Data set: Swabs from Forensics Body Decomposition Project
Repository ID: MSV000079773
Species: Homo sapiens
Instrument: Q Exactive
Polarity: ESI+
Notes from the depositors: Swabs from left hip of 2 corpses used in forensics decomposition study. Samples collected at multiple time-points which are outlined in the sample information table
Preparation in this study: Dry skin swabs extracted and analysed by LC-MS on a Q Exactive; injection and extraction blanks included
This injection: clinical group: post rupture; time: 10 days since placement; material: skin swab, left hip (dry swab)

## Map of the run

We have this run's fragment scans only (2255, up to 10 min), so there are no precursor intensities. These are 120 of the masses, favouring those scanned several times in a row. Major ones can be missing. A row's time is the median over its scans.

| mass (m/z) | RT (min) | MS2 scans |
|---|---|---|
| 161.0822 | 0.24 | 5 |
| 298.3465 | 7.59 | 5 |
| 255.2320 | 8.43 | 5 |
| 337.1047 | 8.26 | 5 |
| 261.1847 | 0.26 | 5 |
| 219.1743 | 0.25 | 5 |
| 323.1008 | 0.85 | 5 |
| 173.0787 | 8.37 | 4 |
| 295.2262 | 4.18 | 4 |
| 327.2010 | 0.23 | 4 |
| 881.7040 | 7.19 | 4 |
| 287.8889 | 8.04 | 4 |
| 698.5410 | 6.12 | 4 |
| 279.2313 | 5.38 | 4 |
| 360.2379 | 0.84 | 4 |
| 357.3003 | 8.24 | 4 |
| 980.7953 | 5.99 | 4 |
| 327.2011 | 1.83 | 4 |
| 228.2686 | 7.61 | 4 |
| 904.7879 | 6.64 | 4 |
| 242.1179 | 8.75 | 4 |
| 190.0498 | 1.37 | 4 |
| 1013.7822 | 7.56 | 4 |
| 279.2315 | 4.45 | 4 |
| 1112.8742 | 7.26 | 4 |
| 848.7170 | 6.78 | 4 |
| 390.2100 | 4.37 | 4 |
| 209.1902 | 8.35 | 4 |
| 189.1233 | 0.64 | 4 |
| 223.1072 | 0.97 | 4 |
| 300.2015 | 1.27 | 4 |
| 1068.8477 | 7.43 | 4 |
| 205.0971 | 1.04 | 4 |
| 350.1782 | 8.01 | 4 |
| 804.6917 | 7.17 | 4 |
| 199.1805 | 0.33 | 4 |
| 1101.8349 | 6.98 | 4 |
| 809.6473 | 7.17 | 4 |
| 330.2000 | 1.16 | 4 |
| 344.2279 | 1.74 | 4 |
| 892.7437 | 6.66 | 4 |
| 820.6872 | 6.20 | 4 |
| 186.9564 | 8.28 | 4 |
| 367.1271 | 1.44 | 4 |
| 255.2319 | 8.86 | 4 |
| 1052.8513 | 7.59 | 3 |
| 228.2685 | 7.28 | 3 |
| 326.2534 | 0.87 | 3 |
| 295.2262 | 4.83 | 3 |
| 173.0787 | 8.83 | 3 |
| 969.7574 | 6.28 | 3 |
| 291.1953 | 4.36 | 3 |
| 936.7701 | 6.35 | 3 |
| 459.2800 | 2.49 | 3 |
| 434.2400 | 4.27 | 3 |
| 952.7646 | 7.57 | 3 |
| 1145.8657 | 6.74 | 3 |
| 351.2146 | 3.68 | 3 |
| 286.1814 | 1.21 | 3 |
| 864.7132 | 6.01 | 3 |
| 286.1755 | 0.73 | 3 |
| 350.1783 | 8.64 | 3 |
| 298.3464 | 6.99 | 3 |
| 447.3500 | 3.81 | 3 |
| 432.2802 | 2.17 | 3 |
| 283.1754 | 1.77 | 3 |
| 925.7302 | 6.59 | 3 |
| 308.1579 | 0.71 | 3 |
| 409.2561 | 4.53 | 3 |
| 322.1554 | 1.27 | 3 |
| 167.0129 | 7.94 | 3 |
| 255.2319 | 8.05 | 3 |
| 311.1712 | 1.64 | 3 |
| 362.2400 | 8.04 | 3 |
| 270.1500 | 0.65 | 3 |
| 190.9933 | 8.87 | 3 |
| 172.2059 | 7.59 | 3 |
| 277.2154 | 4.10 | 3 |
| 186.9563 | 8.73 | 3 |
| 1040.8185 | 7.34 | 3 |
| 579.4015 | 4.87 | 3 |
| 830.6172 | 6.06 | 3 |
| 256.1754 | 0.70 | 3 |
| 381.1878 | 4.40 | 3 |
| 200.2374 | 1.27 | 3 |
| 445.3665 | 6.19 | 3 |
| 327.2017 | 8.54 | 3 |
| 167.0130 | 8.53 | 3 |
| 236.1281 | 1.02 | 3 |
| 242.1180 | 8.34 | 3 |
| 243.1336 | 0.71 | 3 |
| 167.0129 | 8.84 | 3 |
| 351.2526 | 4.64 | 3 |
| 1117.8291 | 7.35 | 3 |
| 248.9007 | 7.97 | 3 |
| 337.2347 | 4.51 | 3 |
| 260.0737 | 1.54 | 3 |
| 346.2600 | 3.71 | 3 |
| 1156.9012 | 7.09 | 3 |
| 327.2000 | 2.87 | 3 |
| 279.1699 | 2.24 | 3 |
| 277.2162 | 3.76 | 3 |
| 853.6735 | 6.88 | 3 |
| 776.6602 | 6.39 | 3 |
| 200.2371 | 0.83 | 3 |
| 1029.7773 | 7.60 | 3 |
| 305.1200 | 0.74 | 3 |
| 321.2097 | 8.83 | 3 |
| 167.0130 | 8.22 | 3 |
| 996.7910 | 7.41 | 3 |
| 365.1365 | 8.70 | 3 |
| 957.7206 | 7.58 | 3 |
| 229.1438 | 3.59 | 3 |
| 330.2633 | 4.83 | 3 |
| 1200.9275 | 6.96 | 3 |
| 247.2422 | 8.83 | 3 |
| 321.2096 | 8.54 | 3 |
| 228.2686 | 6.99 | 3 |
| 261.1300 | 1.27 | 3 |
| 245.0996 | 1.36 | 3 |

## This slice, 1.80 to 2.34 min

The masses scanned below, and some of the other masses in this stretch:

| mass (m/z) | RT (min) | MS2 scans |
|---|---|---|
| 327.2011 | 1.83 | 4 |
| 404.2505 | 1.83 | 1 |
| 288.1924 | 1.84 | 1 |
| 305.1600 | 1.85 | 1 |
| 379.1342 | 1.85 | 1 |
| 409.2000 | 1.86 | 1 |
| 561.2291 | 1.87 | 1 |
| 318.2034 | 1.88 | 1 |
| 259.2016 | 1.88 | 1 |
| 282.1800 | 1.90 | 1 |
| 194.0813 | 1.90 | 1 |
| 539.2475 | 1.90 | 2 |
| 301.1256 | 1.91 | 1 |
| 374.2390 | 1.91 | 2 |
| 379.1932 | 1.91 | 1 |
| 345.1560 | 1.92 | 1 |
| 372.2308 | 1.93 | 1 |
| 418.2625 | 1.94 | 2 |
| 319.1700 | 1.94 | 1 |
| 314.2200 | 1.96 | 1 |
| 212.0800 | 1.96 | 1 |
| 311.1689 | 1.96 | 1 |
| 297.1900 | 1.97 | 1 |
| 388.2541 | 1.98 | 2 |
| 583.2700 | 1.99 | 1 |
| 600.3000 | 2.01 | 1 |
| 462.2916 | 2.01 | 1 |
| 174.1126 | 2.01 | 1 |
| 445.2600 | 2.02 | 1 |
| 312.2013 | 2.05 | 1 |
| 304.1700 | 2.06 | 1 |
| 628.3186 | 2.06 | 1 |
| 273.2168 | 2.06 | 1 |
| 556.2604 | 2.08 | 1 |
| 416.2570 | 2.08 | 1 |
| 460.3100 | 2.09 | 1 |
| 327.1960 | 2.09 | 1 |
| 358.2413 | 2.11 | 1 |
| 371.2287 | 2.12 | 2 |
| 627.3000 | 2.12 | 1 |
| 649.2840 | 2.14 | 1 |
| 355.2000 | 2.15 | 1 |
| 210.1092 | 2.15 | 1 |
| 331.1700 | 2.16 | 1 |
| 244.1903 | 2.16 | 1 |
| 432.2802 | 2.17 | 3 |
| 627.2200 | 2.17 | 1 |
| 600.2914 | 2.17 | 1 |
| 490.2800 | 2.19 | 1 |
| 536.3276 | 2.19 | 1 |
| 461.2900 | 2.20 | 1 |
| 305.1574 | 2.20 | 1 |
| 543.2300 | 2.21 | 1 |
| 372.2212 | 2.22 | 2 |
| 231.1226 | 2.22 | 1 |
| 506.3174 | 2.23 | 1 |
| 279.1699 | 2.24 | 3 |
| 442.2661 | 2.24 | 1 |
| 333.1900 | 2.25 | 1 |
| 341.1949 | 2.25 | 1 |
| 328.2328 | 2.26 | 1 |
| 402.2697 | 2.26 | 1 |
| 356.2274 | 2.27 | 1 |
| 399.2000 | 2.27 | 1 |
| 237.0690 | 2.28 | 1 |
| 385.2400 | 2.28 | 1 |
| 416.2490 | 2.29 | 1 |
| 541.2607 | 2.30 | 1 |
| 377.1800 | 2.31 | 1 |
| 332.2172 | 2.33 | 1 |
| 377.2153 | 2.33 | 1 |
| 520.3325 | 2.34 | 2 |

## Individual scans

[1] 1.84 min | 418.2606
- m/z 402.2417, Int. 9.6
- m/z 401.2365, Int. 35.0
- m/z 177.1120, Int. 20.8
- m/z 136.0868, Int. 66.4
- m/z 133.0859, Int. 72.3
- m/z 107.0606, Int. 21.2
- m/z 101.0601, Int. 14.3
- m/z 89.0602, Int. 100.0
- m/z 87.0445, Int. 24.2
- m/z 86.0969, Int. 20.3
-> Neutral losses: NH3 to 401.2365. Low-mass fragments fit 136.0868 C7H10N3+, 107.0606 C6H7N2+, 101.0601 C5H9O2+, 89.0602 C4H9O2+, 87.0445 C4H7O2+, 86.0969 C5H12N+.

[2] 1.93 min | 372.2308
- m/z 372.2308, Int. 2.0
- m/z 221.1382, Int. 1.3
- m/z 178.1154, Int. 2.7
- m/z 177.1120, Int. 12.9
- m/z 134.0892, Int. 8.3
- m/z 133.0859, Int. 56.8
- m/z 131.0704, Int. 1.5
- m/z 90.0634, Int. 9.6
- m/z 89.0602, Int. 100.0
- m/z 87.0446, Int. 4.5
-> [M+H]+ of C16H34O9, probably Octaethylene glycol, OCCOCCOCCOCCOCCOCCOCCOCCO. The selected precursor is its M+1 isotope peak. (p = 0.71)

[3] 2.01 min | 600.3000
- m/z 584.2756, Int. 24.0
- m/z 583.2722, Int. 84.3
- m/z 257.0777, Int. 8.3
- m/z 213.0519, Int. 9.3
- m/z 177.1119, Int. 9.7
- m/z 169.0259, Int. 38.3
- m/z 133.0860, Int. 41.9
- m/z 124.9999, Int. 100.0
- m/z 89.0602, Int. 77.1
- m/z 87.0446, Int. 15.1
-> Ion C22H51NO15P+, likely [M+NH4]+ of C22H47O15P; structure open. (p = 0.82). Likely class: Organic phosphoric acids and derivatives.
Peak formulas, by exact mass: 87.0446: C4H7O2+; 89.0602: C4H9O2+; 124.9999: C2H6O4P+; 169.0259: C4H10O5P+; 177.1119: C8H17O4+; 213.0519: C6H14O6P+; 257.0777: C8H18O7P+; 583.2722: C22H48O15P+
Ranked candidates for C22H47O15P [M+NH4]+: 20% O=P(O)(O)OCCOCCOCCOCCOCCOCCOCCOCCOCCOCCOCCO (in silico); 80% other

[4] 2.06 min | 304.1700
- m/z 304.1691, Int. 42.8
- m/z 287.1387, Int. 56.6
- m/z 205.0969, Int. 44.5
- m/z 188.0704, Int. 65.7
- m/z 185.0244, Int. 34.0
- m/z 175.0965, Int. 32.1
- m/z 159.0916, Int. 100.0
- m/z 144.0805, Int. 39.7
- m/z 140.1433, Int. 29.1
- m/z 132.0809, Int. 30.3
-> Low-mass fragments fit 144.0805 C10H10N+, 140.1433 C9H18N+, 132.0809 C9H10N+.

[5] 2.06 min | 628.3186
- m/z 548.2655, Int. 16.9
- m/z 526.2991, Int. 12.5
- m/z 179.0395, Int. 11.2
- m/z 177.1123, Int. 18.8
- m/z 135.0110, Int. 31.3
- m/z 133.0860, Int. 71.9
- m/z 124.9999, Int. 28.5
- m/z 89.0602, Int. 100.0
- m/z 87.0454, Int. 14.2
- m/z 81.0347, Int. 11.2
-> Low-mass fragments fit 89.0602 C4H9O2+.

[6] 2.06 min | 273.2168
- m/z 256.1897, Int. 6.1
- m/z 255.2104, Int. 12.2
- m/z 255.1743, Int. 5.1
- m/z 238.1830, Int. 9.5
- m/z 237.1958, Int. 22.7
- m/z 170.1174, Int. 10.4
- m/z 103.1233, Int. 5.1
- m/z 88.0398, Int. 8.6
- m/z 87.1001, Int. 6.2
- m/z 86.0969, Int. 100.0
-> Neutral losses: 2 H2O to 237.1958. Tentative formulas, best first: C14H29N2O3+, score 0.90. The first would be C14H28N2O3 as [M+H]+. Assuming C14H29N2O3+: peaks explained: 256.1897 C14H26NO3+, 237.1958 C14H25N2O+, 170.1174 C9H16NO2+, 103.1233 C5H15N2+, 88.0398 C3H6NO2+, 86.0969 C5H12N+.

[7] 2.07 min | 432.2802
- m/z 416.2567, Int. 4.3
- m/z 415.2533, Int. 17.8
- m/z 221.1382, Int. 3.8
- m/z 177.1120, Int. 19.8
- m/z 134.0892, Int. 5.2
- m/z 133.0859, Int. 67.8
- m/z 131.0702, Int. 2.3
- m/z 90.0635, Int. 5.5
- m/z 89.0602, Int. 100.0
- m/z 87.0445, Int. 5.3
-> [M+NH4]+ of C18H38O10, probably Nonaethylene glycol, OCCOCCOCCOCCOCCOCCOCCOCCOCCO. (p = 0.88). Likely class: Organooxygen compounds.
Peak formulas, by exact mass: 87.0445: C4H7O2+; 89.0602: C4H9O2+ (piece *CCOCCO); 177.1120: C8H17O4+ (piece *CCOCCOCCOCCO); 415.2533: C18H39O10+
Ranked candidates for C18H38O10 [M+NH4]+: 88% Nonaethylene glycol, OCCOCCOCCOCCOCCOCCOCCOCCOCCO; 12% other

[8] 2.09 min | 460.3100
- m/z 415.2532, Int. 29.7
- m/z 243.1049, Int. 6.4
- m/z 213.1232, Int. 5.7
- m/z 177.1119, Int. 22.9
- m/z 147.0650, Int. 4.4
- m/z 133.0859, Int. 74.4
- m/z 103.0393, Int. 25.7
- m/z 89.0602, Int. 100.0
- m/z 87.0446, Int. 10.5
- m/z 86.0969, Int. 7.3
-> Tentatively PEG-10EO, CCOCCOCCOCCOCCOCCOCCOCCOCCOCCO (C20H42O10, [M+NH4]+). (p = 0.53). Likely class: Organooxygen compounds.
Peak formulas, by exact mass: 87.0446: C4H7O2+; 89.0602: C4H9O2+; 103.0393: C4H7O3+; 147.0650: C6H11O4+; 177.1119: C8H17O4+; 415.2532: C18H39O10+
Ranked candidates for C20H42O10 [M+NH4]+: 53% PEG-10EO, CCOCCOCCOCCOCCOCCOCCOCCOCCOCCO; 47% other

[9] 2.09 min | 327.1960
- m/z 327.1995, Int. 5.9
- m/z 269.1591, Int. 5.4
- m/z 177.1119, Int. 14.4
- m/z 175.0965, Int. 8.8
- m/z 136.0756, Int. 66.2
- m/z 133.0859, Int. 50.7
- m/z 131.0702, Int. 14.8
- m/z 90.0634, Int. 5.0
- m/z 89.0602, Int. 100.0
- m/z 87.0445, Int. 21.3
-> Tentative composition C21H27O3+. The call may need more than this one scan. (p = 0.71).
Peak formulas, by exact mass: 87.0445: C4H7O2+; 131.0702: C6H11O3+; 327.1995: C21H27O3+ precursor

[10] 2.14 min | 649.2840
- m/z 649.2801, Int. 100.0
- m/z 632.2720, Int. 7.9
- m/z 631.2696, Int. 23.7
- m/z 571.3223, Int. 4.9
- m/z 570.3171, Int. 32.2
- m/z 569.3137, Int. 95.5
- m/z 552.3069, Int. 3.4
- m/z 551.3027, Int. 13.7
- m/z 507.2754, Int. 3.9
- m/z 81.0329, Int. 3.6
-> Tentative composition C24H51NaO16P+. (p = 0.68).
Peak formulas, by exact mass: 507.2754: C22H44NaO11+; 551.3027: C24H48NaO12+; 569.3137: C24H50NaO13+; 631.2696: C24H49NaO15P+; 649.2801: C24H51NaO16P+ precursor
Ranked candidates for C24H51O16P [M+Na]+: 21% O=P(O)(O)OCCOCCOCCOCCOCCOCCOCCOCCOCCOCCOCCOCCO (in silico); 79% other

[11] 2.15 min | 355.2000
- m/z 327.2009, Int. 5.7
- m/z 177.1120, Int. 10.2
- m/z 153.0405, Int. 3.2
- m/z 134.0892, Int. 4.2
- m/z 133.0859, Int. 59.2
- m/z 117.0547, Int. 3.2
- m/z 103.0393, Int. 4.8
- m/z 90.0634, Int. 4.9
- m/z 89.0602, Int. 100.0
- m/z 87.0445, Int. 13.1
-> Low-mass fragments fit 89.0602 C4H9O2+, 87.0445 C4H7O2+.

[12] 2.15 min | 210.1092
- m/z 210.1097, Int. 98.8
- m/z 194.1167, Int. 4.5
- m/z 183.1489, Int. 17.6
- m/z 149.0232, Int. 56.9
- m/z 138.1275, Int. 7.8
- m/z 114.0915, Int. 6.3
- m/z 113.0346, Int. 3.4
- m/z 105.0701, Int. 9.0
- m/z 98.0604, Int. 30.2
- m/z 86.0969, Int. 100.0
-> Tentative composition C9H17NNaO3+. Another ion of the same compound would help confirm this. (p = 0.52).
Peak formulas, by exact mass: 86.0969: C5H12N+; 98.0604: C5H8NO+; 105.0701: C8H9+; 114.0915: C6H12NO+; 210.1097: C9H17NNaO3+ precursor

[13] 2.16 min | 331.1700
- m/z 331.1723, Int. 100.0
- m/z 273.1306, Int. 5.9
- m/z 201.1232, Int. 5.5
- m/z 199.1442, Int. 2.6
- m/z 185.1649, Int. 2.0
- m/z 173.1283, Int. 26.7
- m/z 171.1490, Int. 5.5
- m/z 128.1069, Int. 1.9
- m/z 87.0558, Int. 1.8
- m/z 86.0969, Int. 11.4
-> Low-mass fragments fit 87.0558 C3H7N2O+, 86.0969 C5H12N+.

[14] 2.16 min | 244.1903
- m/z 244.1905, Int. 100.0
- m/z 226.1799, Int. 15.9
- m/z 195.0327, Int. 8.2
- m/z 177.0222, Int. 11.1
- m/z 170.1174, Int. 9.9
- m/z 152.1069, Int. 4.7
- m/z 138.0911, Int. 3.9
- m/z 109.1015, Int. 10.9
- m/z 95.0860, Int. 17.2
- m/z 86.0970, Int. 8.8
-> Ion C13H26NO3+, likely [M+H]+ of C13H25NO3; structure open. (p = 0.77).
Peak formulas, by exact mass: 86.0970: C5H12N+; 95.0860: C7H11+; 109.1015: C8H13+; 170.1174: C9H16NO2+; 226.1799: C13H24NO2+; 244.1905: C13H26NO3+ precursor

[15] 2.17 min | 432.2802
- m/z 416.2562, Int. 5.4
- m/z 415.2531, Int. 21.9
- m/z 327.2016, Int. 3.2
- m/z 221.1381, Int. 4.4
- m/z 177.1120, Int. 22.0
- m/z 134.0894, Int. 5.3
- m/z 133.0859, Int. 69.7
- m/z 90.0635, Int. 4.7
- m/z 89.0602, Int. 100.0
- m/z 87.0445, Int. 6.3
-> [M+NH4]+ of C18H38O10, probably Nonaethylene glycol, OCCOCCOCCOCCOCCOCCOCCOCCOCCO. (p = 0.88). Likely class: Organooxygen compounds.
Peak formulas, by exact mass: 87.0445: C4H7O2+; 89.0602: C4H9O2+ (piece *CCOCCO); 177.1120: C8H17O4+ (piece *CCOCCOCCOCCO); 221.1381: C10H21O5+ (piece *CCOCCOCCOCCOCCO); 415.2531: C18H39O10+
Ranked candidates for C18H38O10 [M+NH4]+: 88% Nonaethylene glycol, OCCOCCOCCOCCOCCOCCOCCOCCOCCO; 12% other

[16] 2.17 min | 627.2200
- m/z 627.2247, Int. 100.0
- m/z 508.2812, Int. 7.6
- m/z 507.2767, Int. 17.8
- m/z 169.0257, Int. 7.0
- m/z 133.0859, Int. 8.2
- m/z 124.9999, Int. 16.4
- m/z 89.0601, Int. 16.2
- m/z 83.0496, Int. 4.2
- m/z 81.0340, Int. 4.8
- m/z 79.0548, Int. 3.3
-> Low-mass fragments fit 89.0601 C4H9O2+, 83.0496 C5H7O+, 81.0340 C5H5O+, 79.0548 C6H7+.

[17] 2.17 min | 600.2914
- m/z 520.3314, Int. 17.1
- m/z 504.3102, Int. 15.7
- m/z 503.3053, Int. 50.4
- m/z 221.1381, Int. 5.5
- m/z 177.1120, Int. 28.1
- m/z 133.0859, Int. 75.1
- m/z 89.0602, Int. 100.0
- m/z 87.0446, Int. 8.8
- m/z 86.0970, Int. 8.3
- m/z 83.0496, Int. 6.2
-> Tentatively O=S(=O)(O)OCCOCCOCCOCCOCCOCCOCCOCCOCCOCCOCCO (C22H46O15S, [M+NH4]+). (p = 0.65).
Peak formulas, by exact mass: 83.0496: C5H7O+; 87.0446: C4H7O2+; 89.0602: C4H9O2+; 177.1120: C8H17O4+; 221.1381: C10H21O5+; 503.3053: C22H47O12+
Ranked candidates for C22H46O15S [M+NH4]+: 65% O=S(=O)(O)OCCOCCOCCOCCOCCOCCOCCOCCOCCOCCOCCO; 35% other

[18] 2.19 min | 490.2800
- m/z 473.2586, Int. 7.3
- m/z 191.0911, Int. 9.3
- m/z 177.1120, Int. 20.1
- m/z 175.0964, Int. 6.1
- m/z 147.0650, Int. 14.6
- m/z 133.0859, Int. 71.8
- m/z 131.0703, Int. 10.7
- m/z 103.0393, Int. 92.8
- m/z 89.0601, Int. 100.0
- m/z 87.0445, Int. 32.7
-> Tentative formulas, best first: C27H40NO7+, score 0.60. Assuming C27H40NO7+: peaks explained: 191.0911 C8H15O5+, 175.0964 C8H15O4+, 147.0650 C6H11O4+, 131.0703 C6H11O3+, 103.0393 C4H7O3+, 87.0445 C4H7O2+.

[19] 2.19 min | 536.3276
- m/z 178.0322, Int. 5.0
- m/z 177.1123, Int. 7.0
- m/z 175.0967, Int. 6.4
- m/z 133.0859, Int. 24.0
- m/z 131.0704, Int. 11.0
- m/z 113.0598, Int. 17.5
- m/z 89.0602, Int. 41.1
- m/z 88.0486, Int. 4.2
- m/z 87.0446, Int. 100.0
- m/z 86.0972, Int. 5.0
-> Ion C22H50NO13+, likely [M+NH4]+ of C22H46O13; structure open. (p = 0.83).
Peak formulas, by exact mass: 87.0446: C4H7O2+; 89.0602: C4H9O2+; 113.0598: C6H9O2+; 131.0704: C6H11O3+; 175.0967: C8H15O4+; 177.1123: C8H17O4+

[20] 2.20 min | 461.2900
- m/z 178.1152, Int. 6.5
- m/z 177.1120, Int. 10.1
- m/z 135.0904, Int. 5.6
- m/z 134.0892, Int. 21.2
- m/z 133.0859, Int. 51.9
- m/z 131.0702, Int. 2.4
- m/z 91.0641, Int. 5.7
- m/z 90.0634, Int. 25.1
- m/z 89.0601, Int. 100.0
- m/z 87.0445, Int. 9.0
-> Low-mass fragments fit 89.0601 C4H9O2+, 87.0445 C4H7O2+. Tentative formulas, best first: C27H41O6+, score 0.45.

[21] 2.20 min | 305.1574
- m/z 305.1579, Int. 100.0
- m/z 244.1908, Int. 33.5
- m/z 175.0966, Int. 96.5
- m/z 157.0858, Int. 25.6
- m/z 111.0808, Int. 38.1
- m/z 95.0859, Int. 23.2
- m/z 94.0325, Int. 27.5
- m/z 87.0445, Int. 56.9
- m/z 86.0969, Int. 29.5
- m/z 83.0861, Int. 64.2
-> Low-mass fragments fit 111.0808 C7H11O+, 95.0859 C7H11+, 87.0445 C4H7O2+, 86.0969 C5H12N+, 83.0861 C6H11+.

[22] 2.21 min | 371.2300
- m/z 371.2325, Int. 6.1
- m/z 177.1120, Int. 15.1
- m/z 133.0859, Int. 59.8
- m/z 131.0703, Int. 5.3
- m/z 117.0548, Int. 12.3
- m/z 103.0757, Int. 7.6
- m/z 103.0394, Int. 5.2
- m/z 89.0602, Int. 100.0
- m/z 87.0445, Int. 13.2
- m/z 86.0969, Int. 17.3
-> Low-mass fragments fit 117.0548 C5H9O3+, 103.0757 C5H11O2+, 103.0394 C4H7O3+, 89.0602 C4H9O2+, 87.0445 C4H7O2+, 86.0969 C5H12N+.

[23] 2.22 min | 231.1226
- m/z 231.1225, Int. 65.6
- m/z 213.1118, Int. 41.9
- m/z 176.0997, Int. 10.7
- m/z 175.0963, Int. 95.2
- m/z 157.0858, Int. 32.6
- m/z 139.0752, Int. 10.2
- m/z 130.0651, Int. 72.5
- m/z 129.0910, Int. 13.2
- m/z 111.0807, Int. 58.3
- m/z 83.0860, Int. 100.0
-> Ion C11H19O5+, likely [M+H]+ of C11H18O5; structure open. (p = 0.76).
Peak formulas, by exact mass: 83.0860: C6H11+; 111.0807: C7H11O+; 129.0910: C7H13O2+; 139.0752: C8H11O2+; 157.0858: C8H13O3+; 175.0963: C8H15O4+; 213.1118: C11H17O4+; 231.1225: C11H19O5+ precursor
Ranked candidates for C11H18O5 [M+H]+: 23% 8-(oxiran-2-ylmethoxy)-8-oxooctanoic acid, O=C(O)CCCCCCC(=O)OCC1CO1; 77% other

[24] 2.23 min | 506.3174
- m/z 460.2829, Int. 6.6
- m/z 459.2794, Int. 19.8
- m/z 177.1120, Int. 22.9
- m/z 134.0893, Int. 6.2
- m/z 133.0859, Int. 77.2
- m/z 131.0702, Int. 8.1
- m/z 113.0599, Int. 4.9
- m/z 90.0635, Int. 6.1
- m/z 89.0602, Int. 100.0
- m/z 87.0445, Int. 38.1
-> Ion C21H48NO12+, likely [M+NH4]+ of C21H44O12; structure open. (p = 0.87).
Peak formulas, by exact mass: 87.0445: C4H7O2+; 89.0602: C4H9O2+; 113.0599: C6H9O2+; 131.0702: C6H11O3+; 177.1120: C8H17O4+; 459.2794: C20H43O11+
Ranked candidates for C21H44O12 [M+NH4]+: 9% OCCOCCOCCOCCOCCOCOCCOCCOCCOCCOCCO (in silico); 8% OCCOCCOCC(COCCOCCO)(COCCOCCO)COCCOCCO; 4% OCCOCCOCCOCCOCCOCC(O)COCCOCCOCCOCCO (in silico); 79% other

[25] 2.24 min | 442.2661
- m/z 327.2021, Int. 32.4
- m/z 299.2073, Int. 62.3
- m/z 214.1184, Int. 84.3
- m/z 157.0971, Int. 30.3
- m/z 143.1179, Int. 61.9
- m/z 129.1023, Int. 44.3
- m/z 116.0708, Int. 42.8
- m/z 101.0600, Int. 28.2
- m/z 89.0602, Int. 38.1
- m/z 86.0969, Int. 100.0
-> Tentative composition C20H36N5O6+. (p = 0.53).
Peak formulas, by exact mass: 86.0969: C5H12N+; 89.0602: C4H9O2+; 101.0600: C5H9O2+; 116.0708: C5H10NO2+; 129.1023: C6H13N2O+; 143.1179: C7H15N2O+; 157.0971: C7H13N2O2+; 214.1184: C9H16N3O3+; 299.2073: C14H27N4O3+; 327.2021: C15H27N4O4+
Ranked candidates for C20H35N5O6 [M+H]+: 8% CCC(C)C(NC(=O)CNC(=O)C(NC(=O)CN)C(C)C)C(=O)N1CCCC1C(=O)O; 4% CCC(C)C(NC(N)=O)C(=O)NCC(=O)NC(CC(C)C)C(=O)N1CCCC1C(=O)O (in silico); 88% other

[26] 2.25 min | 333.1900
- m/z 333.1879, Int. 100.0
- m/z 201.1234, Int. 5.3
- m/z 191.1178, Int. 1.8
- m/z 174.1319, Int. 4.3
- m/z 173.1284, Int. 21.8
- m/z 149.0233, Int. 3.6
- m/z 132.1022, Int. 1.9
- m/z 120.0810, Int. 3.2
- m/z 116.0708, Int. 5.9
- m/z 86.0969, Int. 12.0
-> Low-mass fragments fit 120.0810 C8H10N+, 116.0708 C5H10NO2+, 86.0969 C5H12N+.

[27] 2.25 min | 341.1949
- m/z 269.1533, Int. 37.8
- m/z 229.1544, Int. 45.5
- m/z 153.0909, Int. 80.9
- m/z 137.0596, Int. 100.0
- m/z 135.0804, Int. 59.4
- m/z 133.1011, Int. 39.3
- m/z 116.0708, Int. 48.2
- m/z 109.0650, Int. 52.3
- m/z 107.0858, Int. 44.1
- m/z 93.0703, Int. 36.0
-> Low-mass fragments fit 116.0708 C5H10NO2+, 107.0858 C8H11+, 93.0703 C7H9+.

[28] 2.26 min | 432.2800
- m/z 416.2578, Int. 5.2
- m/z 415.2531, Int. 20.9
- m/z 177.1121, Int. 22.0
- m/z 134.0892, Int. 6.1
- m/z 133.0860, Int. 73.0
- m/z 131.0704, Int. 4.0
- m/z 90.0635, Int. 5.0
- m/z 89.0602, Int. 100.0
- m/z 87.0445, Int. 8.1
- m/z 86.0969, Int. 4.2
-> [M+NH4]+ of C18H38O10, probably Nonaethylene glycol, OCCOCCOCCOCCOCCOCCOCCOCCOCCO. (p = 0.87). Likely class: Organooxygen compounds.
Peak formulas, by exact mass: 87.0445: C4H7O2+; 89.0602: C4H9O2+ (piece *CCOCCO); 177.1121: C8H17O4+ (piece *CCOCCOCCOCCO); 415.2531: C18H39O10+
Ranked candidates for C18H38O10 [M+NH4]+: 87% Nonaethylene glycol, OCCOCCOCCOCCOCCOCCOCCOCCOCCO; 13% other

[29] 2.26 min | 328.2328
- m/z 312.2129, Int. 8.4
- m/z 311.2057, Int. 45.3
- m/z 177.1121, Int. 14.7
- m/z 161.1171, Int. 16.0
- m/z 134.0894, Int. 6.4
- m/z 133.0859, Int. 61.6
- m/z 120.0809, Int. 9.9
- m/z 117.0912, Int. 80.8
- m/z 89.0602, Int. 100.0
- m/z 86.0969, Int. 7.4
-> [M+NH4]+ of C14H30O7, probably CCOCCOCCOCCOCCOCCOCCO. (p = 0.71). Likely class: Organooxygen compounds.
Peak formulas, by exact mass: 89.0602: C4H9O2+; 117.0912: C6H13O2+ (piece *CCOCCOCC); 161.1171: C8H17O3+ (piece *CCOCCOCCOCC); 177.1121: C8H17O4+; 311.2057: C14H31O7+
Ranked candidates for C14H30O7 [M+NH4]+: 71% CCOCCOCCOCCOCCOCCOCCO; 29% other

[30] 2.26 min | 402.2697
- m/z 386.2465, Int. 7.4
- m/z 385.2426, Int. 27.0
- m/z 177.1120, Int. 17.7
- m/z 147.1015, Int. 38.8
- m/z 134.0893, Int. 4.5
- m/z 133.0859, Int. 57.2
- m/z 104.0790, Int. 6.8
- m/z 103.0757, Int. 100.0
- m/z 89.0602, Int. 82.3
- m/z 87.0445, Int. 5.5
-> [M+NH4]+ of C17H36O9, probably COCCOCCOCCOCCOCCOCCOCCOCCO. (p = 0.77). Likely class: Organooxygen compounds.
Peak formulas, by exact mass: 87.0445: C4H7O2+; 89.0602: C4H9O2+; 103.0757: C5H11O2+ (piece *CCOCCOC); 147.1015: C7H15O3+ (piece *CCOCCOCCOC); 177.1120: C8H17O4+; 385.2426: C17H37O9+
Ranked candidates for C17H36O9 [M+NH4]+: 77% COCCOCCOCCOCCOCCOCCOCCOCCO; 23% other

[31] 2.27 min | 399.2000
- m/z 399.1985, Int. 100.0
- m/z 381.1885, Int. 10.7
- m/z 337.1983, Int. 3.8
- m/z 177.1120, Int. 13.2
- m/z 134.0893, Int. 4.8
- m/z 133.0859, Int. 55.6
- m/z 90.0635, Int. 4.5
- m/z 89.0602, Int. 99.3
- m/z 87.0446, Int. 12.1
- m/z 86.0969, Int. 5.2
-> Low-mass fragments fit 89.0602 C4H9O2+, 87.0446 C4H7O2+, 86.0969 C5H12N+.

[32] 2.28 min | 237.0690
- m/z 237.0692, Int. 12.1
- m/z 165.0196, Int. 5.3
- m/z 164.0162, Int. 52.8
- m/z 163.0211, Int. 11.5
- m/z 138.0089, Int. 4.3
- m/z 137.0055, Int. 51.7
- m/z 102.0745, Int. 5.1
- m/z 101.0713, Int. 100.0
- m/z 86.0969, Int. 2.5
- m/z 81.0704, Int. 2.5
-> Ion C11H13N2O2S+, likely [M+H]+ of C11H12N2O2S; structure open. (p = 0.78).
Peak formulas, by exact mass: 101.0713: C4H9N2O+; 137.0055: C7H5OS+; 163.0211: C9H7OS+; 164.0162: C8H6NOS+; 237.0692: C11H13N2O2S+ precursor

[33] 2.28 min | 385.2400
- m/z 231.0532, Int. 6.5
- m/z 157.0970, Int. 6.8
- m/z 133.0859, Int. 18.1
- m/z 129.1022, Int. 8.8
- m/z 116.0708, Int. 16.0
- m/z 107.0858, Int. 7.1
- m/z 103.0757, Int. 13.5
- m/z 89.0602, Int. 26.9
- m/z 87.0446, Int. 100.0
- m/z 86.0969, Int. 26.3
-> Low-mass fragments fit 116.0708 C5H10NO2+, 107.0858 C8H11+, 89.0602 C4H9O2+, 87.0446 C4H7O2+, 86.0969 C5H12N+.

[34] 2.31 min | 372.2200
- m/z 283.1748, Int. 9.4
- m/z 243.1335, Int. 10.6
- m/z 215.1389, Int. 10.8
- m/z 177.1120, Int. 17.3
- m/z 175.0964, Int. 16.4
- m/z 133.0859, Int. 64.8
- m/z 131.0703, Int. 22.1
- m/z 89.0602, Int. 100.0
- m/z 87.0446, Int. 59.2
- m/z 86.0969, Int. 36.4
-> Tentative composition C15H34NO9+. A better scan would help confirm this. (p = 0.72).
Peak formulas, by exact mass: 87.0446: C4H7O2+; 89.0602: C4H9O2+; 131.0703: C6H11O3+; 175.0964: C8H15O4+; 177.1120: C8H17O4+; 283.1748: C12H27O7+

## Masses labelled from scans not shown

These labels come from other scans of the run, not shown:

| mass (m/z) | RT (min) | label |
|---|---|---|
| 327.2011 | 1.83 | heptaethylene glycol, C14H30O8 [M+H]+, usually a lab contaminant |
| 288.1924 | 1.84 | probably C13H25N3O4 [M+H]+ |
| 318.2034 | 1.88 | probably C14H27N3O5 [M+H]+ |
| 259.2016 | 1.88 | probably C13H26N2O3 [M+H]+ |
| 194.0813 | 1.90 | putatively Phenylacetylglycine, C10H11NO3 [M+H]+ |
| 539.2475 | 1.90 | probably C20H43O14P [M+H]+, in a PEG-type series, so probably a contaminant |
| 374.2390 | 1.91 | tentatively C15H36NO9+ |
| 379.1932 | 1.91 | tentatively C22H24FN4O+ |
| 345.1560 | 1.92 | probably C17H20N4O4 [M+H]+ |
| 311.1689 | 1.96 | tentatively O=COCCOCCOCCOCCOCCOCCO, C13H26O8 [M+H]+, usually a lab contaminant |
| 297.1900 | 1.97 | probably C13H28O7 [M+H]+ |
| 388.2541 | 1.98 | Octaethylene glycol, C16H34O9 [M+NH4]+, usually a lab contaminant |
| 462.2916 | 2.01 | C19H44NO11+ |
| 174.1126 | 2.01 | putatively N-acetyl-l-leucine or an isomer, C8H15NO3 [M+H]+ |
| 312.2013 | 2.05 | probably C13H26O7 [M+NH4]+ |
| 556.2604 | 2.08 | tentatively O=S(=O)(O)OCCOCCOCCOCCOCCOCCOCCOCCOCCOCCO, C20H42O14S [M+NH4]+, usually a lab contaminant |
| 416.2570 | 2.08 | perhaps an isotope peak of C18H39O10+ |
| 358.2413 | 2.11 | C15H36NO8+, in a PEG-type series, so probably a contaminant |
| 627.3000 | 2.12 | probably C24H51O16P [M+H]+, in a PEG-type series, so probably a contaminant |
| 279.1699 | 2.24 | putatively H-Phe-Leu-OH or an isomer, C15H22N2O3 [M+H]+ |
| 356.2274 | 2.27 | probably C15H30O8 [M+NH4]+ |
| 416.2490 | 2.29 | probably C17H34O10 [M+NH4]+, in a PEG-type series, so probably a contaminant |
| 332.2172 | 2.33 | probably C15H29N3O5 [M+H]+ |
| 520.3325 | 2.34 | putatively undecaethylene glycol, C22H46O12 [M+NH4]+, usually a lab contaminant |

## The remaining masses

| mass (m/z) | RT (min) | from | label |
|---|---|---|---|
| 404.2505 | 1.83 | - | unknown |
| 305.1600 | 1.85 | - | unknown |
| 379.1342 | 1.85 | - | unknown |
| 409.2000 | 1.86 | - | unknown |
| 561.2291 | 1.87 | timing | probably [M+Na]+ of the molecule that gives 539.2475 (C20H43O14P), in a PEG-type series, so probably a contaminant |
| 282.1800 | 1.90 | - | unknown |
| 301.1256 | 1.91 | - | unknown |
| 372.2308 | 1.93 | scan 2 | perhaps an isotope peak of C16H35O9+ |
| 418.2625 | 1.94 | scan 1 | unknown |
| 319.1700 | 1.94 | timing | probably [M+Na]+ of the molecule that gives 297.1900 (C13H28O7) |
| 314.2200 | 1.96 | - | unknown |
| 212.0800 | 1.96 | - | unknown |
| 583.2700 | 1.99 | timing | probably [M+H]+ of the molecule that gives 600.3000 (C22H47O15P) |
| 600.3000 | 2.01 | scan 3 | probably C22H47O15P [M+NH4]+ |
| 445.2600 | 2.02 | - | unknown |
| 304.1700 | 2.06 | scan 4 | unknown |
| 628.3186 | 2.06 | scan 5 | unknown |
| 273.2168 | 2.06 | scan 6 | unknown |
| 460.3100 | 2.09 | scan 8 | tentatively PEG-10EO, C20H42O10 [M+NH4]+, usually a lab contaminant |
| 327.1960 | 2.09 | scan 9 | tentatively C21H27O3+ |
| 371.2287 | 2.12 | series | likely a PEG-type polymer or detergent, in a series with steps of C2H4O |
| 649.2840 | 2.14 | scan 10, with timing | probably [M+Na]+ of the molecule that gives 627.3000 (C24H51O16P), in a PEG-type series, so probably a contaminant |
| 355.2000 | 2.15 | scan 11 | unknown |
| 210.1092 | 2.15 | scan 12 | tentatively C9H17NNaO3+ |
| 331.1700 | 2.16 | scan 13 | unknown |
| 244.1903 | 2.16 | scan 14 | probably C13H25NO3 [M+H]+ |
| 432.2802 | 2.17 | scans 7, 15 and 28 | likely Nonaethylene glycol, C18H38O10 [M+NH4]+, usually a lab contaminant |
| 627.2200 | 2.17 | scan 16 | unknown |
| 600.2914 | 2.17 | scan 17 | tentatively O=S(=O)(O)OCCOCCOCCOCCOCCOCCOCCOCCOCCOCCOCCO, C22H46O15S [M+NH4]+, usually a lab contaminant |
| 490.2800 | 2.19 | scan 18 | unknown |
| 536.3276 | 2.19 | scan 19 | probably C22H46O13 [M+NH4]+ |
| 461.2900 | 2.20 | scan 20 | unknown |
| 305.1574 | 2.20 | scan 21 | unknown |
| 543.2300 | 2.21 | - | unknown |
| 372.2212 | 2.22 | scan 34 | tentatively C15H34NO9+, in a PEG-type series, so probably a contaminant |
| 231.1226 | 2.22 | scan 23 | probably C11H18O5 [M+H]+ |
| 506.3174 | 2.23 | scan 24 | probably C21H44O12 [M+NH4]+ |
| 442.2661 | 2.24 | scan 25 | tentatively C20H36N5O6+ |
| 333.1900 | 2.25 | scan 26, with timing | probably [M+Na]+ of the molecule that gives 328.2328 (likely CCOCCOCCOCCOCCOCCOCCO), usually a lab contaminant |
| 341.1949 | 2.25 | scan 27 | unknown |
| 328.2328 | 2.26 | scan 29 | likely CCOCCOCCOCCOCCOCCOCCO, C14H30O7 [M+NH4]+, usually a lab contaminant |
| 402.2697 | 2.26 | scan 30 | likely COCCOCCOCCOCCOCCOCCOCCOCCO, C17H36O9 [M+NH4]+, usually a lab contaminant |
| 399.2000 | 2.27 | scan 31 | unknown |
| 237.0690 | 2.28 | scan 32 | probably C11H12N2O2S [M+H]+ |
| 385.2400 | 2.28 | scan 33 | unknown |
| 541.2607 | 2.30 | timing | probably [M+K]+ of the molecule that gives 520.3325 (putatively undecaethylene glycol), usually a lab contaminant |
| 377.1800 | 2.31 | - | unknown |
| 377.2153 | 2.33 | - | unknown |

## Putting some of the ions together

- At 1.90 min, 2 masses probably come from one molecule, C20H43O14P, in a PEG-type series, so probably a contaminant: 539.2475 [M+H]+ and 561.2291 [M+Na]+.
- At 1.97 min, 2 masses probably come from one molecule, C13H28O7: 297.1900 [M+H]+ and 319.1700 [M+Na]+.
- At 2.01 min, 2 masses probably come from one molecule, C22H47O15P: 600.3000 [M+NH4]+ and 583.2700 [M+H]+.
- At 2.12 min, 2 masses probably come from one molecule, C24H51O16P, in a PEG-type series, so probably a contaminant: 627.3000 [M+H]+ and 649.2840 [M+Na]+.
- At 2.26 min, 2 masses probably come from one molecule, likely CCOCCOCCOCCOCCOCCOCCO (C14H30O7), usually a lab contaminant: 328.2328 [M+NH4]+ and 333.1900 [M+Na]+.
- At 2.34 min, 2 masses probably come from one molecule, putatively undecaethylene glycol (C22H46O12), usually a lab contaminant: 520.3325 [M+NH4]+ and 541.2607 [M+K]+.